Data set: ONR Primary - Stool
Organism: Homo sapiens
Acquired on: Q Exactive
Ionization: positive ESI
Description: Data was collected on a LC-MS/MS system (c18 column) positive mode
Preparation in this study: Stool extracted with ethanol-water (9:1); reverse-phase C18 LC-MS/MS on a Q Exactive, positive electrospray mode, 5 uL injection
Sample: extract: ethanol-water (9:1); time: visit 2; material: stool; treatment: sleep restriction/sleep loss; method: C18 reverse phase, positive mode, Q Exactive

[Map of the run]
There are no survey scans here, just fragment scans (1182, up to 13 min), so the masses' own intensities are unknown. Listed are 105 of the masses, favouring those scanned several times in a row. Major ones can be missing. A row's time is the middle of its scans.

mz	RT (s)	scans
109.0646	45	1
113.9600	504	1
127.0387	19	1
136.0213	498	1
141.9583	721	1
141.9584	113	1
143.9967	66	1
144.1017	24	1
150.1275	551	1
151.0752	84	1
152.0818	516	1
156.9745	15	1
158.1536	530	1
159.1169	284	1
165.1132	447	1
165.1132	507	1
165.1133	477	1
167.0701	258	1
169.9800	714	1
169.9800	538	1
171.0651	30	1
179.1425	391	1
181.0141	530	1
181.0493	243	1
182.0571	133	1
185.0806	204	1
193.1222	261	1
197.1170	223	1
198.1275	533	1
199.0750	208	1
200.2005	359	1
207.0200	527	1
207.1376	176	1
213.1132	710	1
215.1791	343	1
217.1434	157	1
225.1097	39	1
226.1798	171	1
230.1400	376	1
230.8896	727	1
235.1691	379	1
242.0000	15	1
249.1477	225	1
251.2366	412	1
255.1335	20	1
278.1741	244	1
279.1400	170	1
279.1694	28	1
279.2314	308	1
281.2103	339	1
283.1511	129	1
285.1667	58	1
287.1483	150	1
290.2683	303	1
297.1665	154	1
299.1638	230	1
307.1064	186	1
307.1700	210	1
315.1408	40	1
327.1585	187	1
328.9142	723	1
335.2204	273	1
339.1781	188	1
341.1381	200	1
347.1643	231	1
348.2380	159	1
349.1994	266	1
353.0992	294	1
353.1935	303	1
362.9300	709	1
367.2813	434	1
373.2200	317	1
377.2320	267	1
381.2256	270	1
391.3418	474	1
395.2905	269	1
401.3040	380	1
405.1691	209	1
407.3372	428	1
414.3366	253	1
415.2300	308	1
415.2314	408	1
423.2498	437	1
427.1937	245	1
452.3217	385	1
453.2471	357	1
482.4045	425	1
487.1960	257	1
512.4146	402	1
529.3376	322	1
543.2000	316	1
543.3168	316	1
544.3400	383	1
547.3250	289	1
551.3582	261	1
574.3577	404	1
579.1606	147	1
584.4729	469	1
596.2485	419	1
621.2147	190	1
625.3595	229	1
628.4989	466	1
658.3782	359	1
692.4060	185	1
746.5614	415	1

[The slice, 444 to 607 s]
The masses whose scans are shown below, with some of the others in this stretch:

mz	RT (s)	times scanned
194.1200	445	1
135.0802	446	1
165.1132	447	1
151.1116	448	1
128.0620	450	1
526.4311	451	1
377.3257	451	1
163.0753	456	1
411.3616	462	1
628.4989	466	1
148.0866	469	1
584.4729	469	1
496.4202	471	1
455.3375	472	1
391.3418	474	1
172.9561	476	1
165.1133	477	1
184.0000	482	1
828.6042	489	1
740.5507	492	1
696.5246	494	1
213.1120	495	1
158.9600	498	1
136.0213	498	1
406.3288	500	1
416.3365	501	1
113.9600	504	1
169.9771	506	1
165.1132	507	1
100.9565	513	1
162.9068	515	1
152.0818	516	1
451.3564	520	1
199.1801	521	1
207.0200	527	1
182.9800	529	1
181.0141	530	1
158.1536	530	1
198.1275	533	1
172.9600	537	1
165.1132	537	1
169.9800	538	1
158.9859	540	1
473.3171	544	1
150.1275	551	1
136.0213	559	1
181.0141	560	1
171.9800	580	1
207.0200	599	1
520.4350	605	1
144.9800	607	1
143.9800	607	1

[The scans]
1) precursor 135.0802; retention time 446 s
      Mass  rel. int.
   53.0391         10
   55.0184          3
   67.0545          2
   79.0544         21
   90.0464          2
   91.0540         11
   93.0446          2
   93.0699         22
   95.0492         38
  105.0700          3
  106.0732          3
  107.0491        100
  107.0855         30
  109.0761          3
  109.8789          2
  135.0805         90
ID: Ion formula C9H11O+; adduct and structure open. Confidence 1.00. Likely class: Phenol ethers.
Peak assignments:
- 53.0391 C4H5+
- 79.0544 C6H7+
- 91.0540 C7H7+
- 93.0699 C7H9+
- 95.0492 C6H7O+
- 107.0491 C7H7O+
- 107.0855 C8H11+
- 135.0805 C9H11O+ (precursor)

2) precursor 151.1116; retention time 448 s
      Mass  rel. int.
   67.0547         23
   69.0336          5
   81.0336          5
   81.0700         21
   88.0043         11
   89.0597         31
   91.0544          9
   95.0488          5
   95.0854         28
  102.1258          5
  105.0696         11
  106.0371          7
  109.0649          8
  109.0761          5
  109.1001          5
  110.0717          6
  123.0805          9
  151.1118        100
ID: Ion formula C10H15O+; adduct and structure open. Confidence 1.00.
Peak assignments:
- 67.0547 C5H7+
- 69.0336 C4H5O+
- 81.0336 C5H5O+
- 81.0700 C6H9+
- 91.0544 C7H7+
- 95.0488 C6H7O+
- 95.0854 C7H11+
- 105.0696 C8H9+
- 109.0649 C7H9O+
- 109.1001 C8H13+
- 123.0805 C8H11O+
- 151.1118 C10H15O+ (precursor)

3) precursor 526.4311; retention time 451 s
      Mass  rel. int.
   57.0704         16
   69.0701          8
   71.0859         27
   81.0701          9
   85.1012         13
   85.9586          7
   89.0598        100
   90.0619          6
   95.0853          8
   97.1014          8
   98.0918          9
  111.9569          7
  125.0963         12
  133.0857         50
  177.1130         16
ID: Ion C27H60NO8+, likely [M+NH4]+ of C27H56O8; structure open. Confidence 0.93. Likely class: Organooxygen compounds.
Peak assignments:
- 57.0704 C4H9+
- 69.0701 C5H9+
- 71.0859 C5H11+
- 81.0701 C6H9+
- 85.1012 C6H13+
- 95.0853 C7H11+
- 97.1014 C7H13+
- 125.0963 C8H13O+

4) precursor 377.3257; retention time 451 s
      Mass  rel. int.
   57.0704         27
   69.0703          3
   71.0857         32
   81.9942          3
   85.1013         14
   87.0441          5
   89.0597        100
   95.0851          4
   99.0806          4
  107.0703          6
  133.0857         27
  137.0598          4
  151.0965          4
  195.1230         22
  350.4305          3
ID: [M+H]+ of C21H44O5; a weak lead is 2-[2-[2-(2-tridecoxyethoxy)ethoxy]ethoxy]ethanol, CCCCCCCCCCCCCOCCOCCOCCOCCO or something close to it. Confidence 0.58. Likely class: Organooxygen compounds.
Peak assignments:
- 57.0704 C4H9+
- 71.0857 C5H11+
- 85.1013 C6H13+
- 87.0441 C4H7O2+
- 107.0703 C4H11O3+
- 195.1230 C8H19O5+

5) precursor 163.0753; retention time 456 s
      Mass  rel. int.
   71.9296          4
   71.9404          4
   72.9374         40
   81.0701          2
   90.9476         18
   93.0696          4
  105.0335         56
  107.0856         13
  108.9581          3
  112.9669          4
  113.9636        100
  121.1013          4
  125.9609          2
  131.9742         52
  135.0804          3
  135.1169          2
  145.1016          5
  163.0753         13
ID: Ion formula C10H11O2+; adduct and structure open. Much of the strong signal is not assigned to this ion.

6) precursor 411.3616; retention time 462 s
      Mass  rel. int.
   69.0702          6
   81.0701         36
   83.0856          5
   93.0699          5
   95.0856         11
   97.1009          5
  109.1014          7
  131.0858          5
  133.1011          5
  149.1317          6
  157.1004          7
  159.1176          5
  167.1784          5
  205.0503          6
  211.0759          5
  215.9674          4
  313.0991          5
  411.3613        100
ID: Ion formula C29H47O+; adduct and structure open. Confidence 0.96. Likely class: Steroids and steroid derivatives.
Peak assignments:
- 69.0702 C5H9+
- 81.0701 C6H9+
- 83.0856 C6H11+
- 93.0699 C7H9+
- 95.0856 C7H11+
- 97.1009 C7H13+
- 109.1014 C8H13+
- 131.0858 C10H11+
- 133.1011 C10H13+
- 149.1317 C11H17+
- 157.1004 C12H13+
- 159.1176 C12H15+
- 167.1784 C12H23+
- 411.3613 C29H47O+ (precursor)
Chance of each structure:
- CCC(CCC(C)C1CCC2C3C(=O)C=C4CC(O)CCC4(C)C3CCC12C)C(C)C as [M+H-H2O]+, p=6%
- 6alpha-hydroxystigmast-4-en-3-one, CCC(CCC(C)C1CCC2C3CC(O)C4=CC(=O)CCC4(C)C3CCC12C)C(C)C as [M+H-H2O]+, p=5%
- CCC(CCC(C)C1CCC2C3CC(=O)C4=CC=CCC4(C)C3CCC12C)C(C)C as [M+H]+, p=5%
- something else, p=84%

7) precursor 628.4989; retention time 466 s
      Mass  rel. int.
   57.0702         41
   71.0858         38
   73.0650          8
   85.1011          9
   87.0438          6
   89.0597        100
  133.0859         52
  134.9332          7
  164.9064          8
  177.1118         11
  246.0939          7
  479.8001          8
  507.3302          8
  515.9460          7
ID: Ion C32H70NO10+, likely [M+NH4]+ of C32H66O10; structure open. Confidence 0.94. Likely class: Organooxygen compounds.
Peak assignments:
- 57.0702 C4H9+
- 71.0858 C5H11+
- 73.0650 C4H9O+
- 85.1011 C6H13+
- 87.0438 C4H7O2+
- 89.0597 C4H9O2+
- 133.0859 C6H13O3+
- 177.1118 C8H17O4+
Chance of each structure for C32H66O10 [M+NH4]+:
- CCCCCCCCCCCCCCOCCOCCOCCOCCOCCOCCOCCOCCOCCO, p=50%
- something else, p=50%

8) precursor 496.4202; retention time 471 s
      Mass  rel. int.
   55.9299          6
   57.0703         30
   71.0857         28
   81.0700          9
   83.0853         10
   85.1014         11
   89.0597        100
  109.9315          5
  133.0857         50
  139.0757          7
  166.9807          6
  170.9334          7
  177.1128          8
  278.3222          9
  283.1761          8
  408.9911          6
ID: Ion C26H58NO7+, likely [M+NH4]+ of C26H54O7; structure open. Confidence 0.96. Likely class: Organooxygen compounds.
Peak assignments:
- 57.0703 C4H9+
- 71.0857 C5H11+
- 81.0700 C6H9+
- 83.0853 C6H11+
- 85.1014 C6H13+
- 139.0757 C8H11O2+
Chance of each structure for C26H54O7 [M+NH4]+:
- 3,6,9,12,15,18-Hexaoxadotriacontan-1-ol, CCCCCCCCCCCCCCOCCOCCOCCOCCOCCOCCO, p=52%
- something else, p=48%

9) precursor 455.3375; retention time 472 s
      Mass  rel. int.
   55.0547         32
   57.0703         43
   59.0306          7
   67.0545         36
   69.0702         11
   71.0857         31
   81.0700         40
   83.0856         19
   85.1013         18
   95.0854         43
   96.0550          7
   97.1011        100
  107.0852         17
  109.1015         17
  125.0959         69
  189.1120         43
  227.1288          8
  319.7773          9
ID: Ranked ion formulas (unconfirmed): C26H47O6+ 0.37; C27H43N4O2+ 0.13. Small ions: 125.0959 C8H13O+, 109.1015 C8H13+, 107.0852 C8H11+, 97.1011 C7H13+, 96.0550 C4H6N3+, 95.0854 C7H11+, 85.1013 C6H13+, 83.0856 C6H11+, 81.0700 C6H9+, 71.0857 C5H11+, 69.0702 C5H9+, 67.0545 C5H7+, 57.0703 C4H9+, 55.0547 C4H7+.

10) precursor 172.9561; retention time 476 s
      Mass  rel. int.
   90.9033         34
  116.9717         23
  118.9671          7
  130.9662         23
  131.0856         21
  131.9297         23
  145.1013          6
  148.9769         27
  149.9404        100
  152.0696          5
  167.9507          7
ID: Likely inorganic or metal-containing ion. Confidence 0.80.

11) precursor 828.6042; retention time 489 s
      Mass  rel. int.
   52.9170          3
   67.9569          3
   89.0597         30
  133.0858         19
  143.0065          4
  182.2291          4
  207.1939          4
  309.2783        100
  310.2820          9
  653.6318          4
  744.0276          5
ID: [M+NH4]+ of C42H82O14; a weak lead is CCCCCCCCC=CCCCCCCCC(=O)OCCOCCOCCOCCOCCOCCOCCOCCOCCOCCOCCOCCO or something close to it. Confidence 0.66.
Peak assignments:
- 89.0597 C4H9O2+
- 133.0858 C6H13O3+
- 309.2783 C20H37O2+

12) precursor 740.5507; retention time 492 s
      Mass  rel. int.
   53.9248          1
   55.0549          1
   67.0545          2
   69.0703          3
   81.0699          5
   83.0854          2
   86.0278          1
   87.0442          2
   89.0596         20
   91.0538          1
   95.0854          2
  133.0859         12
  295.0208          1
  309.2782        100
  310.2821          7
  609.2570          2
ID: Ion C38H78NO12+, likely [M+NH4]+ of C38H74O12; structure open. Confidence 0.99. Likely class: Fatty Acyls.
Peak assignments:
- 81.0699 C6H9+
- 89.0596 C4H9O2+
- 133.0859 C6H13O3+
- 309.2782 C20H37O2+
Chance of each structure for C38H74O12 [M+NH4]+:
- CCCCCCCCC=CCCCCCCCC(=O)OCCOCCOCCOCCOCCOCCOCCOCCOCCOCCO (in silico), p=22%
- something else, p=78%

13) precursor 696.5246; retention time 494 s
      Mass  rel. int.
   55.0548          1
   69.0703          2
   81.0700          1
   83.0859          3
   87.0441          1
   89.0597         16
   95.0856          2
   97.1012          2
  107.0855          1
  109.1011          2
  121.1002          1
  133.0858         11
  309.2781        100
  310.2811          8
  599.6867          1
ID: [M+NH4]+ of C36H70O11; a weak lead is CCCCCCCCC=CCCCCCCCC(=O)OCCOCCOCCOCCOCCOCCOCCOCCOCCO or something close to it. Confidence 0.65.
Peak assignments:
- 89.0597 C4H9O2+
- 133.0858 C6H13O3+
- 309.2781 C20H37O2+

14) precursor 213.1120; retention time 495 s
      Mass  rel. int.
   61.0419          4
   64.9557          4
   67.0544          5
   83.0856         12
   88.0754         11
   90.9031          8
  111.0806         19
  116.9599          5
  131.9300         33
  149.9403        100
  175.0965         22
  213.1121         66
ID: Ion formula C11H17O4+; adduct and structure open. This scan alone may not settle the call.

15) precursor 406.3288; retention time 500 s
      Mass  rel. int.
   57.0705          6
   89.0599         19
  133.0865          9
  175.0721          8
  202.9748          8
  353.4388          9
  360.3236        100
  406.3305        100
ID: Best ion formula, uncertain: C23H45NNaO3+. This scan alone may not settle the call. Confidence 0.84.
Peak assignments:
- 57.0705 C4H9+
- 360.3236 C22H43NNaO+
- 406.3305 C23H45NNaO3+ (precursor)
Chance of each structure for C23H45NO3 [M+Na]+:
- Serinolamide A, CCCCCCCCCCCCCC=CCCC(=O)N(C)C(CO)COC, p=13%
- 11-(dodecanoylamino)undecanoic acid, CCCCCCCCCCCC(=O)NCCCCCCCCCCC(=O)O, p=3%
- something else, p=84%

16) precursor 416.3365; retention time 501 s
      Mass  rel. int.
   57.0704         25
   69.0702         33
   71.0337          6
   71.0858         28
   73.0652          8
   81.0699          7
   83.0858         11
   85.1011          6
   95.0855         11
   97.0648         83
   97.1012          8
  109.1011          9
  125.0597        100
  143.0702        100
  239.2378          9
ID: Ion formula C23H46NO5+; adduct and structure open. Confidence 0.98.
Peak assignments:
- 57.0704 C4H9+
- 69.0702 C5H9+
- 71.0858 C5H11+
- 73.0652 C4H9O+
- 81.0699 C6H9+
- 83.0858 C6H11+
- 85.1011 C6H13+
- 95.0855 C7H11+
- 97.0648 C6H9O+
- 97.1012 C7H13+
- 109.1011 C8H13+
- 125.0597 C7H9O2+
- 143.0702 C7H11O3+

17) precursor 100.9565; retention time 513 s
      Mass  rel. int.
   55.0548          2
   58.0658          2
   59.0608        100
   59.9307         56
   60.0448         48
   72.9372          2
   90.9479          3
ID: Unknown.

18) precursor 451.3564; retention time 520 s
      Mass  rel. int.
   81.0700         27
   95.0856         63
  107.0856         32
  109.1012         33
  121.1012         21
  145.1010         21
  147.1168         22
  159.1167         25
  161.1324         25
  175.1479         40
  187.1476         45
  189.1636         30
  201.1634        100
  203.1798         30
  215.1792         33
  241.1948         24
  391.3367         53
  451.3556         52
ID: C31H48O3, seen as [M+H-H2O]+. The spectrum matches methyl betulonate, C=C(C)C1CCC2(C(=O)OC)CCC3(C)C(CCC4C5(C)CCC(=O)C(C)(C)C5CCC43C)C12 (MSI level 2). Belongs to Lipids and lipid-like molecules > Prenol lipids.
Peak assignments:
- 81.0700 C6H9+
- 95.0856 C7H11+
- 107.0856 C8H11+
- 109.1012 C8H13+
- 121.1012 C9H13+
- 145.1010 C11H13+
- 147.1168 C11H15+
- 159.1167 C12H15+
- 161.1324 C12H17+
- 175.1479 C13H19+
- 187.1476 C14H19+
- 189.1636 C14H21+
- 201.1634 C15H21+
- 203.1798 C15H23+
- 215.1792 C16H23+
- 241.1948 C18H25+
- 391.3367 C29H43+
- 451.3556 C31H47O2+ (precursor)

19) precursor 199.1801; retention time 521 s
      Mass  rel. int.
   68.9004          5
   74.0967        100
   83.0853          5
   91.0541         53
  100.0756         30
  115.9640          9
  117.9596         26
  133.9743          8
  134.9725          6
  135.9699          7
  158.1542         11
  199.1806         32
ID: Ion C11H23N2O+, likely [M+H]+ of C11H22N2O; structure open. Confidence 0.95. Likely class: Organic carbonic acids and derivatives.
Peak assignments:
- 74.0967 C4H12N+
- 83.0853 C6H11+
- 91.0541 C7H7+
- 100.0756 C5H10NO+
- 158.1542 C9H20NO+
- 199.1806 C11H23N2O+ (precursor)
Chance of each structure for C11H22N2O [M+H]+:
- 3-cyclohexyl-1,1-diethylurea, CCN(CC)C(=O)NC1CCCCC1, p=38%
- something else, p=62%

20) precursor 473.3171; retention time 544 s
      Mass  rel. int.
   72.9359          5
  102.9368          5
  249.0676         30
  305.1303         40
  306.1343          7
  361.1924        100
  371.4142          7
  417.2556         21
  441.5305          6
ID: Ion C29H46O3P+, likely [M+H]+ of C29H45O3P; structure open. Confidence 0.92. Likely class: Benzene and substituted derivatives.
Peak assignments:
- 249.0676 C13H14O3P+
- 305.1303 C17H22O3P+
- 361.1924 C21H30O3P+
- 417.2556 C25H38O3P+
Chance of each structure for C29H45O3P [M+H]+:
- CC(C)(C)c1ccc(OP(C)(=O)Oc2ccc(C(C)(C)C)cc2C(C)(C)C)c(C(C)(C)C)c1, p=25%
- bis(2,4-ditert-butylphenyl) methyl phosphite, COP(Oc1ccc(C(C)(C)C)cc1C(C)(C)C)Oc1ccc(C(C)(C)C)cc1C(C)(C)C, p=14%
- Cc1cc(C(C)(C)C)c(OP(O)Oc2ccc(C(C)(C)C)cc2C(C)(C)C)c(C(C)(C)C)c1, p=11%
- something else, p=50%

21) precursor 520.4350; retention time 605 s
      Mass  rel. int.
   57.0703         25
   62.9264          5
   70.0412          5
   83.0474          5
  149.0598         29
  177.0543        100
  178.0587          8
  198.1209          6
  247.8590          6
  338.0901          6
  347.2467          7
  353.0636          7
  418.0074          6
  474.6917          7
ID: Ion formula C32H58NO4+; adduct and structure open. Confidence 0.99.
Peak assignments:
- 57.0703 C4H9+
- 149.0598 C9H9O2+
- 177.0543 C10H9O3+
Chance of each structure for C32H54O4 [M+NH4]+:
- Docosyl trans-ferulate, CCCCCCCCCCCCCCCCCCCCCCOC(=O)C=Cc1ccc(O)c(OC)c1, p=22%
- something else, p=78%

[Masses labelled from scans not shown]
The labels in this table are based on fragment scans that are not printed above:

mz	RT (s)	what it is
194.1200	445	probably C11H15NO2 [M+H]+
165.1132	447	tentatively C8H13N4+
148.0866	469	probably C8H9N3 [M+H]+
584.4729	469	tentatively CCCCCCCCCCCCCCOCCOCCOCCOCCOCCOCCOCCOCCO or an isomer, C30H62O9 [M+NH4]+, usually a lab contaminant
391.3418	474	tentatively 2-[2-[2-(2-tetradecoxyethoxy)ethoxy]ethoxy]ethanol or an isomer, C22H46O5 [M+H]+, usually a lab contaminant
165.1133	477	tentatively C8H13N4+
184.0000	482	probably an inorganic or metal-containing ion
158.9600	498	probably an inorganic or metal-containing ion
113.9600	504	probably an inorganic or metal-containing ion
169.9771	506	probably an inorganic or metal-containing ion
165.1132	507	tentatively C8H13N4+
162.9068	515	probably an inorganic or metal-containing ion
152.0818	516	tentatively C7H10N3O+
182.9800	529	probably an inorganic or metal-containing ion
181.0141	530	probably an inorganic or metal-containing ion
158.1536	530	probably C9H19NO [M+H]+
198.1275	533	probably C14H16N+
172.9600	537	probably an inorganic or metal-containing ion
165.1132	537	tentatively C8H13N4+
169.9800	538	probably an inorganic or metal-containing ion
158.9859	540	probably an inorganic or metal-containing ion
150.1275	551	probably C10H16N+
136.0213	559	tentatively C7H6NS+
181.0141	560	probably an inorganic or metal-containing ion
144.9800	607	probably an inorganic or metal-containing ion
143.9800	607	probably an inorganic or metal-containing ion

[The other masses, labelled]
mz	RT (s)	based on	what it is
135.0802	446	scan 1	C9H11O+
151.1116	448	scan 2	C10H15O+
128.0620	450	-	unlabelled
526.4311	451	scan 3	probably C27H56O8 [M+NH4]+
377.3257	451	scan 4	tentatively 2-[2-[2-(2-tridecoxyethoxy)ethoxy]ethoxy]ethanol or an isomer, C21H44O5 [M+H]+, usually a lab contaminant
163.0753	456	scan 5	probably C10H11O2+ (the spectrum may be mixed)
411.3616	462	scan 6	C29H47O+
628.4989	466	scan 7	probably C32H66O10 [M+NH4]+
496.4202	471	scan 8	probably C26H54O7 [M+NH4]+
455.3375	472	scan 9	unlabelled
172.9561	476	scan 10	probably an inorganic or metal-containing ion
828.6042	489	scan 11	tentatively CCCCCCCCC=CCCCCCCCC(=O)OCCOCCOCCOCCOCCOCCOCCOCCOCCOCCOCCOCCO or an isomer, C42H82O14 [M+NH4]+, usually a lab contaminant
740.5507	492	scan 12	probably C38H74O12 [M+NH4]+
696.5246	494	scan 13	tentatively CCCCCCCCC=CCCCCCCCC(=O)OCCOCCOCCOCCOCCOCCOCCOCCOCCO or an isomer, C36H70O11 [M+NH4]+, usually a lab contaminant
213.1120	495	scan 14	probably C11H17O4+
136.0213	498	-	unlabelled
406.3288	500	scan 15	tentatively C23H45NNaO3+
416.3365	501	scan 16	C23H46NO5+
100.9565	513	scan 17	unlabelled
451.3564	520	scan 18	putatively methyl betulonate, C31H48O3 [M+H-H2O]+
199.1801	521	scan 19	probably C11H22N2O [M+H]+
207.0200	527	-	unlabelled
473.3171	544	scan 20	probably C29H45O3P [M+H]+
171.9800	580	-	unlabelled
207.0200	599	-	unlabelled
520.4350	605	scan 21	C32H58NO4+